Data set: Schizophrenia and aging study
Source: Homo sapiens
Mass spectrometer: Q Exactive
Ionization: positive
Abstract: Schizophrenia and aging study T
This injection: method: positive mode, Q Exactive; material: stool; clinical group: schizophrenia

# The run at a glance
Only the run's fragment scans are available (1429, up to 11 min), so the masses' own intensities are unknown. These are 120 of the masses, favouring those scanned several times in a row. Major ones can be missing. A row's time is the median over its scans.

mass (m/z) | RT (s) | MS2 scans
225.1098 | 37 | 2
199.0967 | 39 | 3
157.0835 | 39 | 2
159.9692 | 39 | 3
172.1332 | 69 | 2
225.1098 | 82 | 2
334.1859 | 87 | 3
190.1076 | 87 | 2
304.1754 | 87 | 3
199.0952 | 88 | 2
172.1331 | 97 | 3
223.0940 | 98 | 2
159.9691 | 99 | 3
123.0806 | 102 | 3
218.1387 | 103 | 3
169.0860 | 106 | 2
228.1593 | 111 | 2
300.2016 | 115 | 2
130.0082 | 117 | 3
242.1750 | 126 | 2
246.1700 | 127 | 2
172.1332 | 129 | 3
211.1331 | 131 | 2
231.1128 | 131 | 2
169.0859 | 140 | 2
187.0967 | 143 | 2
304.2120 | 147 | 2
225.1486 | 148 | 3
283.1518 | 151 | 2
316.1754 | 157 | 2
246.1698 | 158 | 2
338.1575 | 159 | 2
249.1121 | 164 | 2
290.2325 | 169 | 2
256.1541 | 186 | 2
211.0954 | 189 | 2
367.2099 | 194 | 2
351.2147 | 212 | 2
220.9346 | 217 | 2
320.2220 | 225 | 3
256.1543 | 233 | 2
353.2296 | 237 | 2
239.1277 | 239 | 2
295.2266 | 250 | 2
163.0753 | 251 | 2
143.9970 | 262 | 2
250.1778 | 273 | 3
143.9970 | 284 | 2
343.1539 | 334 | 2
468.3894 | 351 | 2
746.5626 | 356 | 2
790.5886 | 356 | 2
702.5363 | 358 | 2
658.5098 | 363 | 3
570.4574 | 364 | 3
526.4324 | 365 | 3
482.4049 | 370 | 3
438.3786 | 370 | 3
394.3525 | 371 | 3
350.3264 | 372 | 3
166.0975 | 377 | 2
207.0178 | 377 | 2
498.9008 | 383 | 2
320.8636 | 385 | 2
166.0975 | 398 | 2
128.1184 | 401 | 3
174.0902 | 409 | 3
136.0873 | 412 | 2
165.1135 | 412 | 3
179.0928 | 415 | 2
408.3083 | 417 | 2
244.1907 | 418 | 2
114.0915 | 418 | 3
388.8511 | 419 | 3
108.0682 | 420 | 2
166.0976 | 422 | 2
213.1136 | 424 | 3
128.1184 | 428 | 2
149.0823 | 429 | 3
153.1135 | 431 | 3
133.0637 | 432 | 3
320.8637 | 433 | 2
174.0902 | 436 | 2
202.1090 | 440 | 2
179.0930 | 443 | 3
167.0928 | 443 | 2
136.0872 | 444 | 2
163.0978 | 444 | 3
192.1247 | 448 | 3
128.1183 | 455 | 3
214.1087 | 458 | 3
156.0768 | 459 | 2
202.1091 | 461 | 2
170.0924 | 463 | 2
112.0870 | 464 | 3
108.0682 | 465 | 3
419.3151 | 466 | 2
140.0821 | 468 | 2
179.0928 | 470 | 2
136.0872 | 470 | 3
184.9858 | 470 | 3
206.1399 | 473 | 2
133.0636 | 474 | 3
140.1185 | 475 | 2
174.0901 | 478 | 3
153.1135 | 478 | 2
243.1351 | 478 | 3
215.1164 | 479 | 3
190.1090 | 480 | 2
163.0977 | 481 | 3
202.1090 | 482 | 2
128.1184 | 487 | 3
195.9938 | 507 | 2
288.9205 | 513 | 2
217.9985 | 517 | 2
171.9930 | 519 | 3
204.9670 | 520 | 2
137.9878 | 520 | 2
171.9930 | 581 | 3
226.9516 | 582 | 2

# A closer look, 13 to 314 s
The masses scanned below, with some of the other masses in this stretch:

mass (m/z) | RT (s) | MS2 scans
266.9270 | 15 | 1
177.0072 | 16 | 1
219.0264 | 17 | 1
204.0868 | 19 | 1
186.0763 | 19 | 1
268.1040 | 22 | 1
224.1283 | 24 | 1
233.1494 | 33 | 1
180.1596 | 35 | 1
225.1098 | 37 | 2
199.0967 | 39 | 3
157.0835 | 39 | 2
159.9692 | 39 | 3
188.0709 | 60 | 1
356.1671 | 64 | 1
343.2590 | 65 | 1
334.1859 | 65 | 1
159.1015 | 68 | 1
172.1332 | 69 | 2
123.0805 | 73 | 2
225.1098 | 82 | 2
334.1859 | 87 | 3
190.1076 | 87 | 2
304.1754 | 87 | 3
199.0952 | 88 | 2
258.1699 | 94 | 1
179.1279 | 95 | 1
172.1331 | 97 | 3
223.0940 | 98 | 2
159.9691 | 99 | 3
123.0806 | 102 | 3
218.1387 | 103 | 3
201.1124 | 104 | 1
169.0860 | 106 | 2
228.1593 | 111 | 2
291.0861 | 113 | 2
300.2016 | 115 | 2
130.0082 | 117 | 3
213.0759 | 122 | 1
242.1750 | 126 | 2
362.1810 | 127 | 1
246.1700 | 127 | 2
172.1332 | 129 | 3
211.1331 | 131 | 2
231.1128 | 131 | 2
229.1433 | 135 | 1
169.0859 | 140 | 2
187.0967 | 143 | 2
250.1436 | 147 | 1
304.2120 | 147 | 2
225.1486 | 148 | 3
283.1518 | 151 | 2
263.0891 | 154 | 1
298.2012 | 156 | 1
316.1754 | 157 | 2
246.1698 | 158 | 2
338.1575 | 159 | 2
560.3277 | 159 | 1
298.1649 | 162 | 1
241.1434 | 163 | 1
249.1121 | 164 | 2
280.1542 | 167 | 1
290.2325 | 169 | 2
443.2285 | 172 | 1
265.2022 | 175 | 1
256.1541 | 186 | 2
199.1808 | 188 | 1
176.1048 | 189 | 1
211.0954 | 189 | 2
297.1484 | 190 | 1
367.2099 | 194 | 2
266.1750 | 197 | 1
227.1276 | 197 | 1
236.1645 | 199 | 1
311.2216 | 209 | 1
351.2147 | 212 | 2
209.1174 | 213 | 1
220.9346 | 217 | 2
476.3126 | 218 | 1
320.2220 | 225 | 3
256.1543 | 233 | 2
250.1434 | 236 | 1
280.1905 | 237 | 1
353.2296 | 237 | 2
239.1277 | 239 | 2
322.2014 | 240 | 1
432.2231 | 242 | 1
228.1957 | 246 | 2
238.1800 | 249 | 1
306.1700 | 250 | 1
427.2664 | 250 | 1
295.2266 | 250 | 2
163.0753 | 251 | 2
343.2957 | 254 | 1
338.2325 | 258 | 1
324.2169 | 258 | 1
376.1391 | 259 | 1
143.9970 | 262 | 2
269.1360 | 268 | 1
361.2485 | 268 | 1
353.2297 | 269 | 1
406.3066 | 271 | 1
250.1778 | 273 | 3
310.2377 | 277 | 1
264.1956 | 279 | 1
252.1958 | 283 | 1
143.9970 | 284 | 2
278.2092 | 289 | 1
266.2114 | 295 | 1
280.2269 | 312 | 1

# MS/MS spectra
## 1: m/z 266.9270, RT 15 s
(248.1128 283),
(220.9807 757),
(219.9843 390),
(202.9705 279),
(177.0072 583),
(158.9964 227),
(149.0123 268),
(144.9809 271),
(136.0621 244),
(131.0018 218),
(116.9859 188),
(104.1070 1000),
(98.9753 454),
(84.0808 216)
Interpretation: No confident match or formula.

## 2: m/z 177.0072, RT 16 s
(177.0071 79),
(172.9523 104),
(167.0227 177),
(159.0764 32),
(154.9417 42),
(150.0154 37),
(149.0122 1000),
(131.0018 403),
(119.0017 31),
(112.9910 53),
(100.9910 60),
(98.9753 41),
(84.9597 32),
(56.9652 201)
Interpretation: Probably not a sample metabolite as such: calcium adduct ion, CaC4H9O5+. (p = 0.83)

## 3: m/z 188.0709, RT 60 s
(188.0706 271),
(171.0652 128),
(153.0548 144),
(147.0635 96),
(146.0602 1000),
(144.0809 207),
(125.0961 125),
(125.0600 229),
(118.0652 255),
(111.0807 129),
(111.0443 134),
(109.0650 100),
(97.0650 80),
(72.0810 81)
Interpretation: Ion formula C11H10NO2+; adduct and structure open. (p = 0.94).
Fragment ions:
111.0443: C6H7O2+ (loss of C5H3N)
118.0652: C8H8N+ (loss of C3H2O2)
144.0809: C10H10N+ (loss of CO2)
146.0602: C9H8NO+ (loss of C2H2O)
188.0706: C11H10NO2+ (precursor)

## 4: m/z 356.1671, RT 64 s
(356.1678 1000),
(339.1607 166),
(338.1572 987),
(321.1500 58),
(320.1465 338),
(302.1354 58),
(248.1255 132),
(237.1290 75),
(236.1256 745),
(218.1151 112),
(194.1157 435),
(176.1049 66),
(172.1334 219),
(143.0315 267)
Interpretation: C15H27NNaO7+; most likely C15H27NO7 as [M+Na]+. No structure assigned. (p = 0.96).
Fragment ions:
143.0315: C4H8NaO4+
172.1334: C9H18NO2+
176.1049: C9H15NNaO+
194.1157: C9H17NNaO2+
218.1151: C11H17NNaO2+
236.1256: C11H19NNaO3+
248.1255: C12H19NNaO3+
338.1572: C15H25NNaO6+ (loss of H2O)
356.1678: C15H27NNaO7+ (precursor)

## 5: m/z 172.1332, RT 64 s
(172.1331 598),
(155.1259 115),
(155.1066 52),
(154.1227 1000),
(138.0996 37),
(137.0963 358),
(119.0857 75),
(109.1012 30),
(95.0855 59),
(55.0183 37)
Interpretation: gabapentin, C9H17NO2, [M+H]+, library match (level 2). SMILES C1CCCCC1(CN)CC(=O)O.
Fragment ions:
55.0183: C3H3O+
95.0855: C7H11+ (loss of C2H7NO2)
109.1012: C8H13+ (loss of CH5NO2)
119.0857: C9H11+ (loss of 2 H2O + NH3)
137.0963: C9H13O+ (loss of H2O + NH3)
154.1227: C9H16NO+ (loss of H2O)
155.1066: C9H15O2+ (loss of NH3)
172.1331: C9H18NO2+ (precursor)

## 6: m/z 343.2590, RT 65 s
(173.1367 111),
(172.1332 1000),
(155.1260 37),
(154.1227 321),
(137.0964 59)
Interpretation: Elutes with scan 5, and together they fit one molecule, C9H17NO2, as [M+H]+ there and [2M+H]+ here. That would make the ion C18H35N2O4+.
Fragment ions:
137.0964: C9H13O+
154.1227: C9H16NO+
172.1332: C9H18NO2+

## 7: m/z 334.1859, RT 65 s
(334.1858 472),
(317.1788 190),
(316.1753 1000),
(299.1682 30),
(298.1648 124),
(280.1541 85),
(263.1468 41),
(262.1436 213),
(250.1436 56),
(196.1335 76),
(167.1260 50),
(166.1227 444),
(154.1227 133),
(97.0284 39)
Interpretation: Appears at about the same time as scan 4, and the two masses fit one molecule, C15H27NO7, as [M+Na]+ there and [M+H]+ here. The ion is then C15H28NO7+.
Fragment ions:
154.1227: C9H16NO+
166.1227: C10H16NO+
196.1335: C11H18NO2+
250.1436: C14H20NO3+
262.1436: C15H20NO3+
280.1541: C15H22NO4+ (loss of 3 H2O)
298.1648: C15H24NO5+ (loss of 2 H2O)
316.1753: C15H26NO6+ (loss of H2O)
334.1858: C15H28NO7+ (precursor)

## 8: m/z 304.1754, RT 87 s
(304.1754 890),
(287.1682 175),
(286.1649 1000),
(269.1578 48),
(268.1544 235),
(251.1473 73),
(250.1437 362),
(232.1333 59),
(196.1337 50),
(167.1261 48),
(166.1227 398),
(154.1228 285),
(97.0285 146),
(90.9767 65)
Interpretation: C14H26NO6+; most likely C14H25NO6 as [M+H]+. No structure assigned. (p = 1.00).
Chance of each structure for C14H25NO6 [M+H]+:
O=C(O)CC1(CNCC2(O)OCC(O)C2O)CCCCC1 (in silico) (14%)
CC(C)CC1CC(=O)N(CC2(O)OCC(O)C(O)C2O)C1 (3%)
other (83%)
Fragment ions:
97.0285: C5H5O2+
154.1228: C9H16NO+
166.1227: C10H16NO+
196.1337: C11H18NO2+
232.1333: C14H18NO2+
250.1437: C14H20NO3+ (loss of 3 H2O)
268.1544: C14H22NO4+ (loss of 2 H2O)
286.1649: C14H24NO5+ (loss of H2O)
304.1754: C14H26NO6+ (precursor)

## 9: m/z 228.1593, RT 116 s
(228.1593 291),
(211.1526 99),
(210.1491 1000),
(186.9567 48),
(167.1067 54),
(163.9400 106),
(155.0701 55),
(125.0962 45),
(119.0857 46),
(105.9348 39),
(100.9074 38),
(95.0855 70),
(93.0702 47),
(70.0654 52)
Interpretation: C12H22NO3+; most likely C12H21NO3 as [M+H]+. No structure assigned. (p = 0.82).
Fragment ions:
70.0654: C4H8N+
93.0702: C7H9+
95.0855: C7H11+
119.0857: C9H11+
125.0962: C8H13O+
155.0701: C8H11O3+ (loss of C4H11N)
167.1067: C10H15O2+ (loss of C2H7NO)
210.1491: C12H20NO2+ (loss of H2O)
228.1593: C12H22NO3+ (precursor)

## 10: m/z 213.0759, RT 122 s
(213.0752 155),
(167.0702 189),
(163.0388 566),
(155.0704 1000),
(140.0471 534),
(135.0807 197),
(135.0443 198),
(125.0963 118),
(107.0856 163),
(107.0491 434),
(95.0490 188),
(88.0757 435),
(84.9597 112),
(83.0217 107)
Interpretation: C10H13O5+; most likely C10H12O5 as [M+H]+. No structure assigned. (p = 0.96).
Chance of each structure for C10H12O5 [M+H]+:
Danielone, COc1cc(C(=O)CO)cc(OC)c1O (52%)
2-hydroxy-1-(3-hydroxy-2,4-dimethoxyphenyl)ethanone, COc1ccc(C(=O)CO)c(OC)c1O (3%)
other (45%)
Fragment ions:
95.0490: C6H7O+
107.0491: C7H7O+
107.0856: C8H11+
125.0963: C8H13O+ (loss of C2O4)
135.0443: C8H7O2+ (loss of C2H6O3)
135.0807: C9H11O+ (loss of CH2O4)
140.0471: C7H8O3+•
155.0704: C8H11O3+ (loss of C2H2O2)
163.0388: C9H7O3+
167.0702: C9H11O3+ (loss of CH2O2)
213.0752: C10H13O5+ (precursor)

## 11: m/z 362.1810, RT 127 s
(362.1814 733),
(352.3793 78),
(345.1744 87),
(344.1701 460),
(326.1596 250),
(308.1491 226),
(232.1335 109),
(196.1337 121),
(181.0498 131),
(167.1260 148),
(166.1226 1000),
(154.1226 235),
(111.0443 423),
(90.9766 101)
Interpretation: C16H28NO8+; most likely C16H27NO8 as [M+H]+. No structure assigned. (p = 0.71).
Fragment ions:
111.0443: C6H7O2+
154.1226: C9H16NO+
166.1226: C10H16NO+
181.0498: C9H9O4+
196.1337: C11H18NO2+
232.1335: C14H18NO2+
308.1491: C16H22NO5+ (loss of 3 H2O)
326.1596: C16H24NO6+ (loss of 2 H2O)
344.1701: C16H26NO7+ (loss of H2O)
362.1814: C16H28NO8+ (precursor)

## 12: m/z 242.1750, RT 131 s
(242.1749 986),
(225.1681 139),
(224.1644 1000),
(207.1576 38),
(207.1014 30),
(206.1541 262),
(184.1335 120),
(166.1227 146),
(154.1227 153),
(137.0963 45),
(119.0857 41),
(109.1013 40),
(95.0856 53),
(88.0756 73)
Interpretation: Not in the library, but it fragments like delta-Decalactone (CCCCCC1CCCC(=O)O1) offset by +71.0371 = +C3H5NO. So [M+H]+ of C13H23NO3. The formula is firmer than the structure.
Fragment ions:
95.0856: C7H11+
109.1013: C8H13+
154.1227: C9H16NO+ (loss of C4H8O2)
166.1227: C10H16NO+ (loss of C3H8O2)
206.1541: C13H20NO+ (loss of 2 H2O)
224.1644: C13H22NO2+ (loss of H2O)
242.1749: C13H24NO3+ (precursor)

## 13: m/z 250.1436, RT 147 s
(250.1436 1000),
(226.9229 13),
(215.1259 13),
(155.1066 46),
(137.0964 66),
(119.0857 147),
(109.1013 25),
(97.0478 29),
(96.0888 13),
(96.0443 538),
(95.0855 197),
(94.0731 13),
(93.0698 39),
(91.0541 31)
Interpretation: Ion formula C14H20NO3+; adduct and structure open. (p = 0.99).
Fragment ions:
91.0541: C7H7+
93.0698: C7H9+
95.0855: C7H11+
96.0443: C5H6NO+
109.1013: C8H13+
119.0857: C9H11+
137.0964: C9H13O+
155.1066: C9H15O2+ (loss of C5H5NO)
250.1436: C14H20NO3+ (precursor)

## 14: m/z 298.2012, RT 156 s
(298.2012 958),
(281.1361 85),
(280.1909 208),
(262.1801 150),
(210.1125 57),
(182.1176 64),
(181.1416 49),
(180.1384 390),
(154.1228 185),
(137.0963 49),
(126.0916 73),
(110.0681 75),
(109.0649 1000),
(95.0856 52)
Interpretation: Ion formula C16H28NO4+; adduct and structure open. (p = 1.00).
Fragment ions:
95.0856: C7H11+
109.0649: C7H9O+
126.0916: C7H12NO+
137.0963: C9H13O+
154.1228: C9H16NO+
180.1384: C11H18NO+
182.1176: C10H16NO2+
210.1125: C11H16NO3+ (loss of C5H12O)
262.1801: C16H24NO2+ (loss of 2 H2O)
280.1909: C16H26NO3+ (loss of H2O)
298.2012: C16H28NO4+ (precursor)

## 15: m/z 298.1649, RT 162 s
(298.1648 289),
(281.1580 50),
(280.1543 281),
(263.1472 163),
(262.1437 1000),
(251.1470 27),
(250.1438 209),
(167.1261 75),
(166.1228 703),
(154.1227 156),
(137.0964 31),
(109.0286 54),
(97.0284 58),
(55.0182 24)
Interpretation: Ion formula C15H24NO5+; adduct and structure open. (p = 0.95).
Fragment ions:
97.0284: C5H5O2+
109.0286: C6H5O2+
154.1227: C9H16NO+
166.1228: C10H16NO+
250.1438: C14H20NO3+ (loss of CH4O2)
262.1437: C15H20NO3+ (loss of 2 H2O)
280.1543: C15H22NO4+ (loss of H2O)
298.1648: C15H24NO5+ (precursor)

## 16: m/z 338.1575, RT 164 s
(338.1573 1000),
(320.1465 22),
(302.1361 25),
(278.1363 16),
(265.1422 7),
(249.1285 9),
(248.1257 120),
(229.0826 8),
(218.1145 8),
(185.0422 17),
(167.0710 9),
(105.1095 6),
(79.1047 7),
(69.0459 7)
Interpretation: C15H25NNaO6+; most likely C15H25NO6 as [M+Na]+. No structure assigned. (p = 0.96).
Fragment ions:
167.0710: C9H11O3+
185.0422: C6H10NaO5+
218.1145: C11H17NNaO2+
248.1257: C12H19NNaO3+ (loss of C3H6O3)
278.1363: C13H21NNaO4+ (loss of C2H4O2)
320.1465: C15H23NNaO5+ (loss of H2O)
338.1573: C15H25NNaO6+ (precursor)

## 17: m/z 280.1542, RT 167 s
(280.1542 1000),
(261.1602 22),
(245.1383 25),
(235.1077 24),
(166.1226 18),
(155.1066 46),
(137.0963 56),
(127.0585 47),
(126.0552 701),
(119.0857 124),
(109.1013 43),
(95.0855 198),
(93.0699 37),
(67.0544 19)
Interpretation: Ion formula C15H22NO4+; adduct and structure open. (p = 1.00).
Fragment ions:
93.0699: C7H9+
95.0855: C7H11+
109.1013: C8H13+
119.0857: C9H11+
126.0552: C6H8NO2+
137.0963: C9H13O+
155.1066: C9H15O2+
280.1542: C15H22NO4+ (precursor)

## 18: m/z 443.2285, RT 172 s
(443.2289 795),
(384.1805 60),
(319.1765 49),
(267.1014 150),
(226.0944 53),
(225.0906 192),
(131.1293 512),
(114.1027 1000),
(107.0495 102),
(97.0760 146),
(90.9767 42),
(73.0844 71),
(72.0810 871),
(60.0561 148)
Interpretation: C23H31N4O5+; most likely C23H30N4O5 as [M+H]+. No structure assigned. (p = 0.98).
Fragment ions:
72.0810: C4H10N+
97.0760: C5H9N2+
107.0495: C7H7O+
114.1027: C5H12N3+
131.1293: C5H15N4+
225.0906: C15H13O2+
267.1014: C17H15O3+
319.1765: C16H23N4O3+
384.1805: C22H26NO5+ (loss of CH5N3)
443.2289: C23H31N4O5+ (precursor)

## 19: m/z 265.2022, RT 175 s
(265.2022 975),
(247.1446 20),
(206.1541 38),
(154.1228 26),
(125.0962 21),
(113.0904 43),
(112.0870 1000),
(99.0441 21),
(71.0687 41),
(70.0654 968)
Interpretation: Formula only (level 4): C14H24N4O, [M+H]+.
Fragment ions:
70.0654: C4H8N+
112.0870: C5H10N3+
265.2022: C14H25N4O+ (precursor)

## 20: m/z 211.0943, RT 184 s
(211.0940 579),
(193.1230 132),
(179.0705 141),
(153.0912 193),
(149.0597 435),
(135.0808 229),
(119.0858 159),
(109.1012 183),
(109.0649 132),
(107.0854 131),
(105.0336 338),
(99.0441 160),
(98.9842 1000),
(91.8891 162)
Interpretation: C9H16NaO4+; most likely C9H16O4 as [M+Na]+. No structure assigned. (p = 0.91). Class: Fatty Acyls. This ion alone may not settle the call.
Fragment ions:
99.0441: C5H7O2+
105.0336: C7H5O+
107.0854: C8H11+
109.0649: C7H9O+
109.1012: C8H13+
119.0858: C9H11+
135.0808: C9H11O+
153.0912: C9H13O2+
211.0940: C9H16NaO4+ (precursor)

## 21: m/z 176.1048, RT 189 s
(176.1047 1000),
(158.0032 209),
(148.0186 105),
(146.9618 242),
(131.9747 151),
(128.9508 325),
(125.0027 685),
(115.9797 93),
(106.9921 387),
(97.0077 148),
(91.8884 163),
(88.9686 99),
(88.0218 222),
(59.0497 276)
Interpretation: Tentative composition C9H15NNaO+. This ion alone may not settle the call. Much of the strong signal is not assigned to this ion.

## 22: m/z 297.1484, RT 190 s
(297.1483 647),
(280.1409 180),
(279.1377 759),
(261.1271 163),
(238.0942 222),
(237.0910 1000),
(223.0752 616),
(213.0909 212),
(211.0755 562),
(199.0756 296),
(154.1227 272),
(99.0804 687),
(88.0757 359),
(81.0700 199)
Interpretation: C19H21O3+; most likely C19H20O3 as [M+H]+. No structure assigned. (p = 0.93).
Chance of each structure for C19H20O3 [M+H]+:
acerogenin E, O=C1CCCCc2ccc(O)c(c2)-c2cc(ccc2O)CC1 (17%)
other (83%)
Fragment ions:
81.0700: C6H9+
99.0804: C6H11O+
199.0756: C13H11O2+ (loss of C6H10O)
211.0755: C14H11O2+ (loss of C5H10O)
213.0909: C14H13O2+ (loss of C5H8O)
223.0752: C15H11O2+ (loss of C4H10O)
237.0910: C16H13O2+ (loss of C3H8O)
261.1271: C19H17O+ (loss of 2 H2O)
279.1377: C19H19O2+ (loss of H2O)
297.1483: C19H21O3+ (precursor)

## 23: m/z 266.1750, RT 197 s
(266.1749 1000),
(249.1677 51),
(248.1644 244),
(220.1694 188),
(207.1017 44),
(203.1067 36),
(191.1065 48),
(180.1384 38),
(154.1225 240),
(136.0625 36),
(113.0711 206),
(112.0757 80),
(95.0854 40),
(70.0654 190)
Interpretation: Ion formula C15H24NO3+; adduct and structure open. (p = 0.99).
Fragment ions:
70.0654: C4H8N+
95.0854: C7H11+
112.0757: C6H10NO+
154.1225: C9H16NO+
180.1384: C11H18NO+ (loss of C4H6O2)
191.1065: C12H15O2+ (loss of C3H9NO)
203.1067: C13H15O2+
207.1017: C12H15O3+ (loss of C3H9N)
220.1694: C14H22NO+ (loss of CH2O2)
248.1644: C15H22NO2+ (loss of H2O)
266.1749: C15H24NO3+ (precursor)

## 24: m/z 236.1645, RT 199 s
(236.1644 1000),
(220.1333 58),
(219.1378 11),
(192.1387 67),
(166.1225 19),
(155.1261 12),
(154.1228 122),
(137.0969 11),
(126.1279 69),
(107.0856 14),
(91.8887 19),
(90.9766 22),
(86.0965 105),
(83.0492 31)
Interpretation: C14H22NO2+; most likely C14H21NO2 as [M+H]+. No structure assigned. (p = 0.72).
Fragment ions:
83.0492: C5H7O+
86.0965: C5H12N+
107.0856: C8H11+
126.1279: C8H16N+
137.0969: C9H13O+ (loss of C5H9NO)
154.1228: C9H16NO+ (loss of C5H6O)
166.1225: C10H16NO+ (loss of C4H6O)
192.1387: C12H18NO+ (loss of C2H4O)
219.1378: C14H19O2+ (loss of NH3)
220.1333: C13H18NO2+ (loss of CH4)
236.1644: C14H22NO2+ (precursor)

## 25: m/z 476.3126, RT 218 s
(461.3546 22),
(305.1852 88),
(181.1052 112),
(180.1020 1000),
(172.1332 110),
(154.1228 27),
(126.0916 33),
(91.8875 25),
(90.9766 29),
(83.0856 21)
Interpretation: Tentative composition C26H42N3O5+. (p = 0.57).
Fragment ions:
172.1332: C9H18NO2+
180.1020: C10H14NO2+

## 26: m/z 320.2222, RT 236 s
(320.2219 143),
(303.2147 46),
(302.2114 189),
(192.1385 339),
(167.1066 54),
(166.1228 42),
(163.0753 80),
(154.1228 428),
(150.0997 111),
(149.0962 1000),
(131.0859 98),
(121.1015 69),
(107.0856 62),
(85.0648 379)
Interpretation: Ion formula C19H30NO3+; adduct and structure open. (p = 0.99).
Fragment ions:
85.0648: C5H9O+
107.0856: C8H11+
121.1015: C9H13+
131.0859: C10H11+
149.0962: C10H13O+
154.1228: C9H16NO+
163.0753: C10H11O2+
166.1228: C10H16NO+
167.1066: C10H15O2+
192.1385: C12H18NO+
302.2114: C19H28NO2+ (loss of H2O)
320.2219: C19H30NO3+ (precursor)

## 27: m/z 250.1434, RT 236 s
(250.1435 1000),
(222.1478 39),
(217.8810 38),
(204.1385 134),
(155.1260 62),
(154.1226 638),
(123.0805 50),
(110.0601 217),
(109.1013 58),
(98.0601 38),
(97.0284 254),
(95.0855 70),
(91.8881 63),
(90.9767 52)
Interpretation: Ion formula C14H20NO3+; adduct and structure open. (p = 0.99).
Fragment ions:
95.0855: C7H11+
97.0284: C5H5O2+
98.0601: C5H8NO+
109.1013: C8H13+
110.0601: C6H8NO+
123.0805: C8H11O+
154.1226: C9H16NO+ (loss of C5H4O2)
204.1385: C13H18NO+ (loss of CH2O2)
250.1435: C14H20NO3+ (precursor)

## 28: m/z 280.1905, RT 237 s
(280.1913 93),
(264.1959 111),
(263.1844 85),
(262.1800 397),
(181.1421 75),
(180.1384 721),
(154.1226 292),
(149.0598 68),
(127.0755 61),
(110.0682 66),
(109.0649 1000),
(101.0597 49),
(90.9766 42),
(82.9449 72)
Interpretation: Ion formula C16H26NO3+; adduct and structure open. (p = 0.99).
Fragment ions:
101.0597: C5H9O2+
109.0649: C7H9O+
127.0755: C7H11O2+
149.0598: C9H9O2+
154.1226: C9H16NO+
180.1384: C11H18NO+
262.1800: C16H24NO2+ (loss of H2O)
280.1913: C16H26NO3+ (precursor)

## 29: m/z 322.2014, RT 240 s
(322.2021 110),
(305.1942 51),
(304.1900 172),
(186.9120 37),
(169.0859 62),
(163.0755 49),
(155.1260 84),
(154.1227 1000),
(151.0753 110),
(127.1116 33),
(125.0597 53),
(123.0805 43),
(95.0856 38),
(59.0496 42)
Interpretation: C18H28NO4+; most likely C18H27NO4 as [M+H]+. No structure assigned. (p = 0.86).
Fragment ions:
59.0496: C3H7O+
123.0805: C8H11O+
125.0597: C7H9O2+
151.0753: C9H11O2+
154.1227: C9H16NO+
163.0755: C10H11O2+
169.0859: C9H13O3+
304.1900: C18H26NO3+ (loss of H2O)
322.2021: C18H28NO4+ (precursor)

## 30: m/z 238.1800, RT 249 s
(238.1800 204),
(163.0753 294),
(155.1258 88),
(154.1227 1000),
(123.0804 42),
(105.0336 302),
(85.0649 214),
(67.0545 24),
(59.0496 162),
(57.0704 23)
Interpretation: Ion formula C14H24NO2+; adduct and structure open. (p = 0.94).
Fragment ions:
59.0496: C3H7O+
85.0649: C5H9O+
105.0336: C7H5O+
123.0804: C8H11O+
154.1227: C9H16NO+ (loss of C5H8O)
238.1800: C14H24NO2+ (precursor)

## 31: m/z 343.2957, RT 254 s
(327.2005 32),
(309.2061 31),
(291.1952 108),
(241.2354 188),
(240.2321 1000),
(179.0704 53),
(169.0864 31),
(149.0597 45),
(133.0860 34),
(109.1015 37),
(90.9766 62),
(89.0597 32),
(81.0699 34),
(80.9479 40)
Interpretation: Ion formula C19H39N2O3+; adduct and structure open. (p = 0.99). Class: Carboxylic acids and derivatives.
Fragment ions:
149.0597: C9H9O2+
240.2321: C15H30NO+

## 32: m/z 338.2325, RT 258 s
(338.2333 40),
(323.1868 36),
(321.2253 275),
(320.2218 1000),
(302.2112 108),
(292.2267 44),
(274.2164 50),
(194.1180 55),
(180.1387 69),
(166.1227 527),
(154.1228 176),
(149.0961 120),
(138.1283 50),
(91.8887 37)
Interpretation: C19H32NO4+; most likely C19H31NO4 as [M+H]+. No structure assigned. (p = 0.90).
Fragment ions:
138.1283: C9H16N+
149.0961: C10H13O+
154.1228: C9H16NO+
166.1227: C10H16NO+
180.1387: C11H18NO+
194.1180: C11H16NO2+
274.2164: C18H28NO+ (loss of CH2O2 + H2O)
292.2267: C18H30NO2+ (loss of CH2O2)
302.2112: C19H28NO2+ (loss of 2 H2O)
320.2218: C19H30NO3+ (loss of H2O)
338.2333: C19H32NO4+ (precursor)

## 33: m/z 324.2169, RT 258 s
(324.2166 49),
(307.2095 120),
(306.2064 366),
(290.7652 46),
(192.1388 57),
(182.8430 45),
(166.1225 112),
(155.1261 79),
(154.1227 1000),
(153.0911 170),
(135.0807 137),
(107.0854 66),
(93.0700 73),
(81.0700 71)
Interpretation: C18H30NO4+; most likely C18H29NO4 as [M+H]+. No structure assigned. (p = 0.91).
Fragment ions:
81.0700: C6H9+
93.0700: C7H9+
107.0854: C8H11+
135.0807: C9H11O+
153.0911: C9H13O2+
154.1227: C9H16NO+
166.1225: C10H16NO+
192.1388: C12H18NO+
306.2064: C18H28NO3+ (loss of H2O)
324.2166: C18H30NO4+ (precursor)

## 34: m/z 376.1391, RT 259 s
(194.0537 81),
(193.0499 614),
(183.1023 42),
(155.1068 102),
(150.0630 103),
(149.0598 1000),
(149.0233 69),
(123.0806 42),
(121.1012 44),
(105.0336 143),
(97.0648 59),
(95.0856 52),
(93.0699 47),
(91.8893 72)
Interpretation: C19H22NO7+; most likely C19H18O7 as [M+NH4]+. No structure assigned. (p = 0.98). Class: Benzene and substituted derivatives.
Fragment ions:
93.0699: C7H9+
95.0856: C7H11+
97.0648: C6H9O+
105.0336: C7H5O+
121.1012: C9H13+
123.0806: C8H11O+
149.0233: C8H5O3+
149.0598: C9H9O2+
155.1068: C9H15O2+
183.1023: C10H15O3+
193.0499: C10H9O4+

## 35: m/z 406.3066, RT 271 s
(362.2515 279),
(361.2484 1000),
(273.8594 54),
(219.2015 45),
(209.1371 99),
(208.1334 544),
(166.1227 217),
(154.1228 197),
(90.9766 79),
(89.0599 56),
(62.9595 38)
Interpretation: Tentative composition C23H40N3O3+. (p = 0.67).
Fragment ions:
154.1228: C9H16NO+
166.1227: C10H16NO+
208.1334: C12H18NO2+
361.2484: C21H33N2O3+ (loss of C2H7N)

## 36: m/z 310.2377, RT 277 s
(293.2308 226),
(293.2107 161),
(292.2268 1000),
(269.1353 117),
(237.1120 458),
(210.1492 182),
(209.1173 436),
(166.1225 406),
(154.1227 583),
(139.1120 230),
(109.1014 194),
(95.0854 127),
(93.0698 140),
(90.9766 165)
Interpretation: Ion formula C18H32NO3+; adduct and structure open. (p = 0.96).
Fragment ions:
93.0698: C7H9+
95.0854: C7H11+
109.1014: C8H13+
139.1120: C9H15O+
154.1227: C9H16NO+
166.1225: C10H16NO+
209.1173: C12H17O3+
210.1492: C12H20NO2+
292.2268: C18H30NO2+ (loss of H2O)
293.2107: C18H29O3+ (loss of NH3)

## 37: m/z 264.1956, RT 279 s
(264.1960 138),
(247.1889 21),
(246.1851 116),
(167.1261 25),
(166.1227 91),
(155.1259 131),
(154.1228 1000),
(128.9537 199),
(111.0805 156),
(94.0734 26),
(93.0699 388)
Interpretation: C16H26NO2+; most likely C16H25NO2 as [M+H]+. No structure assigned. (p = 0.89).
Fragment ions:
93.0699: C7H9+
111.0805: C7H11O+
154.1228: C9H16NO+
166.1227: C10H16NO+ (loss of C6H10O)
246.1851: C16H24NO+ (loss of H2O)
264.1960: C16H26NO2+ (precursor)

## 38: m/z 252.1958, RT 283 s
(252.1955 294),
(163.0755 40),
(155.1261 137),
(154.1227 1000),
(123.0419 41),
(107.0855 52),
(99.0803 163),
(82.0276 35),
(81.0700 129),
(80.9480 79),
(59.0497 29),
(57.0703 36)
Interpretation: Ion formula C15H26NO2+; adduct and structure open. (p = 1.00).
Fragment ions:
81.0700: C6H9+
99.0803: C6H11O+
107.0855: C8H11+
154.1227: C9H16NO+ (loss of C6H10O)
252.1955: C15H26NO2+ (precursor)

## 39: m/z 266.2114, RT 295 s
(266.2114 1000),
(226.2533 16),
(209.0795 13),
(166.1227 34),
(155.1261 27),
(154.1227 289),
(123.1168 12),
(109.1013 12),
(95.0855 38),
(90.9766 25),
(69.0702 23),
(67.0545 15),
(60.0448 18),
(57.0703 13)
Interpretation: Ion formula C16H28NO2+; adduct and structure open. (p = 0.99).
Fragment ions:
57.0703: C4H9+
60.0448: C2H6NO+
67.0545: C5H7+
69.0702: C5H9+
95.0855: C7H11+
109.1013: C8H13+
123.1168: C9H15+
154.1227: C9H16NO+
166.1227: C10H16NO+
266.2114: C16H28NO2+ (precursor)

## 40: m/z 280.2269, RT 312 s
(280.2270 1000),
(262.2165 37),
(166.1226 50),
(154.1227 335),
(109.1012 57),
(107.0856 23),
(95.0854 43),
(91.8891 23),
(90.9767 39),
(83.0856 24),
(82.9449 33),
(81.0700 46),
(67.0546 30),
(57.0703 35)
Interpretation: Ion formula C17H30NO2+; adduct and structure open. (p = 1.00).
Fragment ions:
57.0703: C4H9+
67.0546: C5H7+
81.0700: C6H9+
83.0856: C6H11+
95.0854: C7H11+
107.0856: C8H11+
109.1012: C8H13+
154.1227: C9H16NO+
166.1226: C10H16NO+
262.2165: C17H28NO+ (loss of H2O)
280.2270: C17H30NO2+ (precursor)

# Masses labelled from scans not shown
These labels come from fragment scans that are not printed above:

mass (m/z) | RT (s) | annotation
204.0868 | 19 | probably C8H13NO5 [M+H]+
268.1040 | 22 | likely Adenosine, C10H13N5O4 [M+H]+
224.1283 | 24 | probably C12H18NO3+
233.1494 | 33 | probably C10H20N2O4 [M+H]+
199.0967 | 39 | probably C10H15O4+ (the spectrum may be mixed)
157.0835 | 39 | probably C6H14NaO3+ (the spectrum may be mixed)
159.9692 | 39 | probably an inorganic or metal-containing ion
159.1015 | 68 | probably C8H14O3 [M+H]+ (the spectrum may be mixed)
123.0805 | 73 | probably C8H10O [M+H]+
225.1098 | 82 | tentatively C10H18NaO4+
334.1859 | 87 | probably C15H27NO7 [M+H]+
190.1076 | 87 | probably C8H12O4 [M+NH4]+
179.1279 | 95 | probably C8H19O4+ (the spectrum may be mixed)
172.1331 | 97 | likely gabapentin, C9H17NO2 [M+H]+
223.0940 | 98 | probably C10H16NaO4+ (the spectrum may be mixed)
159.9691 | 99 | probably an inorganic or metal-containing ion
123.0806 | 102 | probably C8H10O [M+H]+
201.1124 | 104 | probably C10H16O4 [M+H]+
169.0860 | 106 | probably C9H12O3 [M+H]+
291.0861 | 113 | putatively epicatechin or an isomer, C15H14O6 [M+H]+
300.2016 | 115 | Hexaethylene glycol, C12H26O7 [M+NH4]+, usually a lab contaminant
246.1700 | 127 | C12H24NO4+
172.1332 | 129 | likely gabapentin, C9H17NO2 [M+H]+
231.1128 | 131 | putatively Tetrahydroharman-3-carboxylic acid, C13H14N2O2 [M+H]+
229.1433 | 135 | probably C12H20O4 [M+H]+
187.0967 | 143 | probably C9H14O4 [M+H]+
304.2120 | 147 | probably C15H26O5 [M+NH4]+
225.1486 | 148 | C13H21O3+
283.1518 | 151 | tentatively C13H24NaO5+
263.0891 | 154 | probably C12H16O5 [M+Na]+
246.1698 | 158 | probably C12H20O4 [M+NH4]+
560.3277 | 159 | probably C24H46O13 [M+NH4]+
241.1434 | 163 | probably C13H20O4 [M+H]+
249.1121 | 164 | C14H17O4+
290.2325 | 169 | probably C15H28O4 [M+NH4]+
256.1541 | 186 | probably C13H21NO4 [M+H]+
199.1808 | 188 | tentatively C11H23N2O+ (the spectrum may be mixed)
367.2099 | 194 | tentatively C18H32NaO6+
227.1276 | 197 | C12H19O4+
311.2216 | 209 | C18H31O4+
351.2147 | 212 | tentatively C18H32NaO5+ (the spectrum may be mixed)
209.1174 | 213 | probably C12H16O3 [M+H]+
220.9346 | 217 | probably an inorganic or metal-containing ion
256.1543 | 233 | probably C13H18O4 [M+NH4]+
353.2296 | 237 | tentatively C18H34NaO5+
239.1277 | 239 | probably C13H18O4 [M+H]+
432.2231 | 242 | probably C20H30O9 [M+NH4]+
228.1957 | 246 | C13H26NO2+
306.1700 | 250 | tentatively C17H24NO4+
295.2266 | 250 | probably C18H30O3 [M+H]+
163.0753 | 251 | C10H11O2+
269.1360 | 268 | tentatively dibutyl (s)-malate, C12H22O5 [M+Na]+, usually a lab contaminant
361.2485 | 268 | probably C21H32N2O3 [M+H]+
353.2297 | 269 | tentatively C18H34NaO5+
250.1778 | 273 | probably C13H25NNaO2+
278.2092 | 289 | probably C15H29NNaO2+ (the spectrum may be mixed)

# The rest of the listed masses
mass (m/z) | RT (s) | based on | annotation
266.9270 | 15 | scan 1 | no label
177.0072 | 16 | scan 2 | probably a calcium adduct ion
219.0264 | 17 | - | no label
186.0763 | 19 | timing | probably [M+H-H2O]+ of the molecule that gives 204.0868 (C8H13NO5)
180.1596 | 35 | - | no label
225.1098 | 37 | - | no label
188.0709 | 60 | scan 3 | C11H10NO2+
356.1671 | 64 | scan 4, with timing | probably [M+Na]+ of the molecule that gives 334.1859 (C15H27NO7)
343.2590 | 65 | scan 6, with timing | probably [2M+H]+ of the molecule that gives 172.1332 (putatively gabapentin)
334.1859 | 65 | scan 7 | probably C15H27NO7 [M+H]+
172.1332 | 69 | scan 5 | putatively gabapentin, C9H17NO2 [M+H]+
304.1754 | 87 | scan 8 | probably C14H25NO6 [M+H]+
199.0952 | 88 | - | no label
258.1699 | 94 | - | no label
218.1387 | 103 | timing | probably [M+NH4]+ of the molecule that gives 201.1124 (C10H16O4)
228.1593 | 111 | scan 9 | probably C12H21NO3 [M+H]+
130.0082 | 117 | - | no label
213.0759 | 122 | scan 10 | probably C10H12O5 [M+H]+
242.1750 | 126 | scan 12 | probably C13H23NO3 [M+H]+
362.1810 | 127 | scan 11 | probably C16H27NO8 [M+H]+
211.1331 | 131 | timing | probably [M+H-H2O]+ of the molecule that gives 229.1433 (C12H20O4)
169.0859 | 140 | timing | probably [M+H-H2O]+ of the molecule that gives 187.0967 (C9H14O4)
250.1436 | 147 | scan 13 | C14H20NO3+
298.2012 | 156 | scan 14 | C16H28NO4+
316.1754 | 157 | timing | probably [M+H]+ of the molecule that gives 338.1575 (C15H25NO6)
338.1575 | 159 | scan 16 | probably C15H25NO6 [M+Na]+
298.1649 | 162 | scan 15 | C15H24NO5+
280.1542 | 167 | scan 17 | C15H22NO4+
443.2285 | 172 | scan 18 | probably C23H30N4O5 [M+H]+
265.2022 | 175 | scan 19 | probably C14H24N4O [M+H]+
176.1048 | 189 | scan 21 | tentatively C9H15NNaO+ (the spectrum may be mixed)
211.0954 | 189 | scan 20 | probably C9H16O4 [M+Na]+
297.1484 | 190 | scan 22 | probably C19H20O3 [M+H]+
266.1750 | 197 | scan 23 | C15H24NO3+
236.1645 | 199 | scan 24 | probably C14H21NO2 [M+H]+
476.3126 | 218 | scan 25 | tentatively C26H42N3O5+
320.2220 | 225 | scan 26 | C19H30NO3+
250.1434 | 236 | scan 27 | C14H20NO3+
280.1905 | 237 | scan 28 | C16H26NO3+
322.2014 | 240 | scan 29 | probably C18H27NO4 [M+H]+
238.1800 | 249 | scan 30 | C14H24NO2+
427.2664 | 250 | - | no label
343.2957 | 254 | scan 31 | C19H39N2O3+
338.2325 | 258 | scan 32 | probably C19H31NO4 [M+H]+
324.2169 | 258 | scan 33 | probably C18H29NO4 [M+H]+
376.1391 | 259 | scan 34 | probably C19H18O7 [M+NH4]+
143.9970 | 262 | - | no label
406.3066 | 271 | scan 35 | tentatively C23H40N3O3+
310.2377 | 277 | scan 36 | C18H32NO3+
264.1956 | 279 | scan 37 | probably C16H25NO2 [M+H]+
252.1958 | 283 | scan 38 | C15H26NO2+
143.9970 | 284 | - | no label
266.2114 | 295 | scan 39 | C16H28NO2+
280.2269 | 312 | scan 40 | C17H30NO2+

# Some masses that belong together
- At 19 s, 2 masses probably come from one molecule, C8H13NO5: 204.0868 [M+H]+ and 186.0763 [M+H-H2O]+.
- At 65 s, 2 masses probably come from one molecule, C15H27NO7: 334.1859 [M+H]+ and 356.1671 [M+Na]+.
- At 69 s, 2 masses probably come from one molecule, putatively gabapentin (C9H17NO2): 172.1332 [M+H]+ and 343.2590 [2M+H]+.
- At 104 s, 2 masses probably come from one molecule, C10H16O4: 201.1124 [M+H]+ and 218.1387 [M+NH4]+.
- At 135 s, 2 masses probably come from one molecule, C12H20O4: 229.1433 [M+H]+ and 211.1331 [M+H-H2O]+.
- At 143 s, 2 masses probably come from one molecule, C9H14O4: 187.0967 [M+H]+ and 169.0859 [M+H-H2O]+.
- At 159 s, 2 masses probably come from one molecule, C15H25NO6: 338.1575 [M+Na]+ and 316.1754 [M+H]+.